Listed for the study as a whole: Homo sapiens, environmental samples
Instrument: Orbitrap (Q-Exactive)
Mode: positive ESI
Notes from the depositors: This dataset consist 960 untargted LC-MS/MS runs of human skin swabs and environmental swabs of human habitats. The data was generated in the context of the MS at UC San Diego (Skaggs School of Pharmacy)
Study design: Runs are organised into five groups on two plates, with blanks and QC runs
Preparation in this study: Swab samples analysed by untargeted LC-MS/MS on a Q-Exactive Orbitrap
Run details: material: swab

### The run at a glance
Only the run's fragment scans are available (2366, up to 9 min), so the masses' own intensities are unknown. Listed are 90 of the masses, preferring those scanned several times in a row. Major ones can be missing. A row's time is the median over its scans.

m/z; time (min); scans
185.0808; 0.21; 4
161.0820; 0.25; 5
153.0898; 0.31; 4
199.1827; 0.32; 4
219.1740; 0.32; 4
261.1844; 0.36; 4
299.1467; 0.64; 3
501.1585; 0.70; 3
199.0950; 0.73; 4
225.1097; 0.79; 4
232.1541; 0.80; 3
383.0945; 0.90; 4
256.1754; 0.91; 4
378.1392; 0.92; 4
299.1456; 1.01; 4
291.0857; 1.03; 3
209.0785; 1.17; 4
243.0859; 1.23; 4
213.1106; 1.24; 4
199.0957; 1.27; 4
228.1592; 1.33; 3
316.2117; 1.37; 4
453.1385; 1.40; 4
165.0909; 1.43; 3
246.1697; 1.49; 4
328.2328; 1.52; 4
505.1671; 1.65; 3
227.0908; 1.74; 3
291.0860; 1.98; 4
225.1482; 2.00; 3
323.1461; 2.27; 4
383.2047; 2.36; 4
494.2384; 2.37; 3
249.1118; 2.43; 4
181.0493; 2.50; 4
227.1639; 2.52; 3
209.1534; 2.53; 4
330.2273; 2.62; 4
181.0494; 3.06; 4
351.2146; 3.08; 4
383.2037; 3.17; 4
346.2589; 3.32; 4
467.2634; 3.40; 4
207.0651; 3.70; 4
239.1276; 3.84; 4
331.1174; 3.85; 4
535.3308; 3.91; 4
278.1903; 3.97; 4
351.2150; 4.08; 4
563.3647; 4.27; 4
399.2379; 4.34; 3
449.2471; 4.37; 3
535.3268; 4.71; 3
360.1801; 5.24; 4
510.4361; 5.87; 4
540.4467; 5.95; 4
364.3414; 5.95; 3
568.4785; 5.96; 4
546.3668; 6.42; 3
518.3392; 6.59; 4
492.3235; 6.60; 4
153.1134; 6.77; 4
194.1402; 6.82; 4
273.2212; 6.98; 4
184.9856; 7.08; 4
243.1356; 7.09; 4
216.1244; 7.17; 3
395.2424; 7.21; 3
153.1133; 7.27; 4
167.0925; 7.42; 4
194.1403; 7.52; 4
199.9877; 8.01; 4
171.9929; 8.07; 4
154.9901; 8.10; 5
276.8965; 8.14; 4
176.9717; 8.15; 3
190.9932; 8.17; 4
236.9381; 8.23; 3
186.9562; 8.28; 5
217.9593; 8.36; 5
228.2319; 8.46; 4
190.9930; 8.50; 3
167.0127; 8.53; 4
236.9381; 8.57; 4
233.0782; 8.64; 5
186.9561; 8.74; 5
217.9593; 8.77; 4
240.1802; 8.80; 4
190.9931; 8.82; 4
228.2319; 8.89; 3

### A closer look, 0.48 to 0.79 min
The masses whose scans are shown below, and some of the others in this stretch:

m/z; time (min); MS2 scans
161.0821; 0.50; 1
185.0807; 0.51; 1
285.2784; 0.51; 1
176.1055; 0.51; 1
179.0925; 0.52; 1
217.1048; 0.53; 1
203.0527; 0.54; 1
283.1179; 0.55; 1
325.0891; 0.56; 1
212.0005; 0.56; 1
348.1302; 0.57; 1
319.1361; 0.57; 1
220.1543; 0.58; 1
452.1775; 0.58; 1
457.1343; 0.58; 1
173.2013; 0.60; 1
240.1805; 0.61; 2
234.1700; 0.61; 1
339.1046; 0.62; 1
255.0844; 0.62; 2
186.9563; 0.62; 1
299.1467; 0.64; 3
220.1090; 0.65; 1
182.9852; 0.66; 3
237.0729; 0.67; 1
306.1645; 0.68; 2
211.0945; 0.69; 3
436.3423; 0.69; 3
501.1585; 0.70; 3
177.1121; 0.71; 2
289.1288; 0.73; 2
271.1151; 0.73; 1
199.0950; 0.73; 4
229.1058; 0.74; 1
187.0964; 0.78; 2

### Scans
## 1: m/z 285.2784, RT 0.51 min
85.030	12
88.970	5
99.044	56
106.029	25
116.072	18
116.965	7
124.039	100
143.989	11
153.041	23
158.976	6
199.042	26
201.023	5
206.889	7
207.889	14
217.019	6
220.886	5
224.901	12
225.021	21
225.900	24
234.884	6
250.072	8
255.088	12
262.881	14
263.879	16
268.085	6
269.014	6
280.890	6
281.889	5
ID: Tentative composition C18H37O2+. Much of the strong signal is not assigned to this ion.

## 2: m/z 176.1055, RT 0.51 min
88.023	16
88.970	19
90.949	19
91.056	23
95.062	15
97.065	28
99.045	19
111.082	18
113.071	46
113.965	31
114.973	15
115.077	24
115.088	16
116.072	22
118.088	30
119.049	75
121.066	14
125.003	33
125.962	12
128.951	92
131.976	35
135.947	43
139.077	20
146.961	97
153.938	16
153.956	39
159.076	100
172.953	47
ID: Low-mass fragments fit 97.065 C6H9O+. Formula: undetermined. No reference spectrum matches.

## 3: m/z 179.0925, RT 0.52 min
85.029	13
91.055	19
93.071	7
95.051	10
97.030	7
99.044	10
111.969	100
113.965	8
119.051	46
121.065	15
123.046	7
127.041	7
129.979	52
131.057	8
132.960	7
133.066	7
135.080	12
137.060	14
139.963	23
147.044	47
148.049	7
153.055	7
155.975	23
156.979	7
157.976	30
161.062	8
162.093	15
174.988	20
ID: Tentative composition C8H11N4O+. This scan alone may not settle the call. Much of the strong signal is not assigned to this ion.

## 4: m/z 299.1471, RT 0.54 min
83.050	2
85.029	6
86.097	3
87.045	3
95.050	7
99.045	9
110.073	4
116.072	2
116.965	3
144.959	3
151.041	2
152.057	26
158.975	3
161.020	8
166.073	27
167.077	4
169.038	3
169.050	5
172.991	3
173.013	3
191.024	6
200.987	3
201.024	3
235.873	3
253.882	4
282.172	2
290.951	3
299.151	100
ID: Low-mass fragments fit 166.073 C6H8N5O+. Formula: undetermined. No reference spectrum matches.

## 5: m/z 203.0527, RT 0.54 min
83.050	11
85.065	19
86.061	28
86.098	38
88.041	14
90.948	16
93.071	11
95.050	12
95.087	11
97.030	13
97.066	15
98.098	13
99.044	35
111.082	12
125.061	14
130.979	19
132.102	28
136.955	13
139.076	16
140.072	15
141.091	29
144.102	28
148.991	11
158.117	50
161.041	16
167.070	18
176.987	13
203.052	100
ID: Formula: undetermined. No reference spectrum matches.

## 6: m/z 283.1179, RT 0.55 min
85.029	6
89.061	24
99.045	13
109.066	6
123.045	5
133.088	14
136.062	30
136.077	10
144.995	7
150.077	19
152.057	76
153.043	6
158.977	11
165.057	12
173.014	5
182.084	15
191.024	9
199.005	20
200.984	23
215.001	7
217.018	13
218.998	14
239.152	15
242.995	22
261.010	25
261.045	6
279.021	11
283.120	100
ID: Low-mass fragments fit 150.077 C6H8N5+, 136.062 C5H6N5+. Often a marker: 136.062 (protonated adenine); isomers are possible. Formula: undetermined. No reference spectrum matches.

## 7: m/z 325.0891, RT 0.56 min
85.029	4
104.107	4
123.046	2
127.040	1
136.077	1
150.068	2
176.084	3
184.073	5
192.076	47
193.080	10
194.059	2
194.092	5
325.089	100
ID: Tentative composition C13H18NaO8+.
Peaks: 85.029: C4H5O2+; 325.089: C13H18NaO8+ (precursor)

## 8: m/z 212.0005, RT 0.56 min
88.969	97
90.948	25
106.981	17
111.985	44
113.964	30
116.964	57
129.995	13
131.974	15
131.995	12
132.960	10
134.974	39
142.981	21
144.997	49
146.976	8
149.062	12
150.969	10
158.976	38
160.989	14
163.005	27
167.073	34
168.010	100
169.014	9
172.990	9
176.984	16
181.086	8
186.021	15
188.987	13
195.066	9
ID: Likely iron adduct ion: FeC7H10NO3+.

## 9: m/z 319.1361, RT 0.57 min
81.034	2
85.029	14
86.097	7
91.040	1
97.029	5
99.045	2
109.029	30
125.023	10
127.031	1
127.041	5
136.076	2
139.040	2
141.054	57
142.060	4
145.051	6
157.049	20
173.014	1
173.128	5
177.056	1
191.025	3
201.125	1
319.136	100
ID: Low-mass fragments fit 141.054 C7H9O3+, 125.023 C6H5O3+, 109.029 C6H5O2+, 97.029 C5H5O2+, 86.097 C5H12N+, 85.029 C4H5O2+. Formula: undetermined. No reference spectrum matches.

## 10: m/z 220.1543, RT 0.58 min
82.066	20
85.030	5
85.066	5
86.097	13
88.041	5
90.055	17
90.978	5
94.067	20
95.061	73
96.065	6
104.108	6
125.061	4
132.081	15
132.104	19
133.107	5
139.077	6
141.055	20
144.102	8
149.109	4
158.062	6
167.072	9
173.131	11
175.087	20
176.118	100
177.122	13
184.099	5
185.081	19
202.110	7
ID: Tentative composition C10H22NO4+. This scan alone may not settle the call. Much of the strong signal is not assigned to this ion.

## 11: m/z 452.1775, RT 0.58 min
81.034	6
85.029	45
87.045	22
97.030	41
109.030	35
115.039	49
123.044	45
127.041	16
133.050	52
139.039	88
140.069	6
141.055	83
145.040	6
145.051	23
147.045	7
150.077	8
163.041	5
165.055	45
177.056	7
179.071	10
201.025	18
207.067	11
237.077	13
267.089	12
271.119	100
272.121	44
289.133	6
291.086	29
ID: Tentative composition C18H30NO12+.
Peaks: 81.034: C5H5O+; 85.029: C4H5O2+; 115.039: C5H7O3+; 123.044: C7H7O2+; 133.050: C5H9O4+; 139.039: C7H7O3+; 141.055: C7H9O3+; 165.055: C9H9O3+; 271.119: C13H19O6+; 291.086: C15H15O6+

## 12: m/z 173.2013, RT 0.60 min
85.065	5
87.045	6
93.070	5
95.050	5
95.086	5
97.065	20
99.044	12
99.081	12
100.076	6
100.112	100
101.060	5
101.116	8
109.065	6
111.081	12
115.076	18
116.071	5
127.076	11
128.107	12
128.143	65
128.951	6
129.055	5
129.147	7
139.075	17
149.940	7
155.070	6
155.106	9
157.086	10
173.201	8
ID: Ion C10H25N2+, likely [M+H]+ of C10H24N2; structure open. Likely class: Organonitrogen compounds.
Peaks: 95.086: C7H11+; 100.112: C6H14N+ (loss of C4H11N); 128.143: C8H18N+ (loss of C2H7N); 173.201: C10H25N2+ (precursor)

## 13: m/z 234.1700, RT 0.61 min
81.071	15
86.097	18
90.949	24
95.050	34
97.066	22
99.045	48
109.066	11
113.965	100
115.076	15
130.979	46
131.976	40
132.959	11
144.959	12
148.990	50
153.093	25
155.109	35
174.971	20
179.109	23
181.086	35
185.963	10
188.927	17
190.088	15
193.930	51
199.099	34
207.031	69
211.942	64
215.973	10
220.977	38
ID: Tentative composition C11H24NO4+. This scan alone may not settle the call. Much of the strong signal is not assigned to this ion.

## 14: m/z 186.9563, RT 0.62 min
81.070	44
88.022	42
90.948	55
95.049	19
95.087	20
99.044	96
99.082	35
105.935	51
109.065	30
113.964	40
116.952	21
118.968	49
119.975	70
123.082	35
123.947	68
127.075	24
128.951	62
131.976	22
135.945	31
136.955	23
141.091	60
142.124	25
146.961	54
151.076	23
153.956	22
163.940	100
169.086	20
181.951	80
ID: Likely inorganic or metal-containing ion. This scan alone may not settle the call.

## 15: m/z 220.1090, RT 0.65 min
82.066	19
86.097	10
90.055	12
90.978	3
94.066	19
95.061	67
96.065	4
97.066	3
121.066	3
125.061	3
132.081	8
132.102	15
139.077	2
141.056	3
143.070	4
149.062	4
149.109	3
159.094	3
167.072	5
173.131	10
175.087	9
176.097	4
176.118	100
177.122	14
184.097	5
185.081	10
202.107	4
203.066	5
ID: Ion C11H14N3O2+, likely [M+H]+ of C11H13N3O2; structure open.
Peaks: 82.066: C5H8N+; 90.055: C3H8NO2+; 94.066: C6H8N+; 95.061: C5H7N2+; 132.081: C9H10N+ (loss of C2H4N2O2); 175.087: C10H11N2O+ (loss of CH3NO); 176.118: C10H14N3+ (loss of CO2)

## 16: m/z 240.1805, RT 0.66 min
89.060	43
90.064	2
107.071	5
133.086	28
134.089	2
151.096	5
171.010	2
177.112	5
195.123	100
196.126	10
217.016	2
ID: Likely 3,6,9,12-Tetraoxatetradecan-1-ol, CCOCCOCCOCCOCCO (C10H22O5, [M+NH4]+). Likely class: Organooxygen compounds.
Candidates for C10H22O5 [M+NH4]+, with the chance of each: 3,6,9,12-Tetraoxatetradecan-1-ol, CCOCCOCCOCCOCCO (0.73); not listed (0.27)
Peaks: 89.060: C4H9O2+; 107.071: C4H11O3+ (piece *OCCOCCO); 151.096: C6H15O4+ (piece *OCCOCCOCCO); 177.112: C8H17O4+; 195.123: C8H19O5+ (loss of C2H7N)

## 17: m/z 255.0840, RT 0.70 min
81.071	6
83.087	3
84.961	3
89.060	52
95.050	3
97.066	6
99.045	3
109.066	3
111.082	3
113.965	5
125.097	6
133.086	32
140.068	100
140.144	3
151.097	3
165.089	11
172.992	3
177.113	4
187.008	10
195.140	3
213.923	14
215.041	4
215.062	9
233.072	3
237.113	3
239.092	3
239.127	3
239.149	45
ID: Low-mass fragments fit 133.086 C6H13O3+, 89.060 C4H9O2+. Often a marker: 133.086 (polyethylene glycol unit), 89.060 (polyethylene glycol unit); isomers are possible. Formula: undetermined. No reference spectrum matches.

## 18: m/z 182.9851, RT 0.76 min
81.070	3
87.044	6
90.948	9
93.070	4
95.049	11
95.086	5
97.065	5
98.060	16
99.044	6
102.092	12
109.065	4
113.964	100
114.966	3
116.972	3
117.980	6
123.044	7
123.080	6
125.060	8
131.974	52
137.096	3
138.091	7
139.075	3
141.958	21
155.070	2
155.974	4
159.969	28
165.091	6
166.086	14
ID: Likely iron adduct ion: FeC5H7N2O2+. This scan alone may not settle the call.

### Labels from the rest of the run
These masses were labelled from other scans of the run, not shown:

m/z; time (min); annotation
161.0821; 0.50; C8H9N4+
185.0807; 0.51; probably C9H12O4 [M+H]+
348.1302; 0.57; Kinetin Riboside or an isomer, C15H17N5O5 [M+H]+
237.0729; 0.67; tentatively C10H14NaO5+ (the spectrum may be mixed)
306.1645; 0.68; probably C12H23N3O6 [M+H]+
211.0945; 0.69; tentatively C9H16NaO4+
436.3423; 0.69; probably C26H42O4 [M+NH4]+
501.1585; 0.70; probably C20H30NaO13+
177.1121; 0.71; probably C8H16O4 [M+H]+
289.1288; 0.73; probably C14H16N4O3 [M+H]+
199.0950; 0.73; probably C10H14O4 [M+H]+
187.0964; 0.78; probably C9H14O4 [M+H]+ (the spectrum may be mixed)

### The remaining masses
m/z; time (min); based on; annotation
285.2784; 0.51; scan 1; tentatively C18H37O2+ (the spectrum may be mixed)
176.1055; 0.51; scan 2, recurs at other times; unknown (perhaps background, or a peak's tail)
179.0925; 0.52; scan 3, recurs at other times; tentatively C8H11N4O+ (the spectrum may be mixed) (perhaps background, or a peak's tail)
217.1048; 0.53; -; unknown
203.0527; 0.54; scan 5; unknown
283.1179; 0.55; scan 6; unknown
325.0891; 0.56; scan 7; tentatively C13H18NaO8+
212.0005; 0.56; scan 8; probably an iron adduct ion
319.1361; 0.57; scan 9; unknown
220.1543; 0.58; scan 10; tentatively C10H22NO4+ (the spectrum may be mixed)
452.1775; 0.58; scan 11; tentatively C18H30NO12+
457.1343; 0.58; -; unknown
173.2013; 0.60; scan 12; probably C10H24N2 [M+H]+
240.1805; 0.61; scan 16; likely 3,6,9,12-Tetraoxatetradecan-1-ol, C10H22O5 [M+NH4]+, usually a lab contaminant
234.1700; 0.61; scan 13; tentatively C11H24NO4+ (the spectrum may be mixed)
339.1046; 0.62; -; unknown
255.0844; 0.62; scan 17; unknown
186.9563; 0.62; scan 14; probably an inorganic or metal-containing ion
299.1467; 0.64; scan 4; unknown
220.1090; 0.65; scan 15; probably C11H13N3O2 [M+H]+
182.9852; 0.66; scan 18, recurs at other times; probably an iron adduct ion (perhaps background, or a peak's tail)
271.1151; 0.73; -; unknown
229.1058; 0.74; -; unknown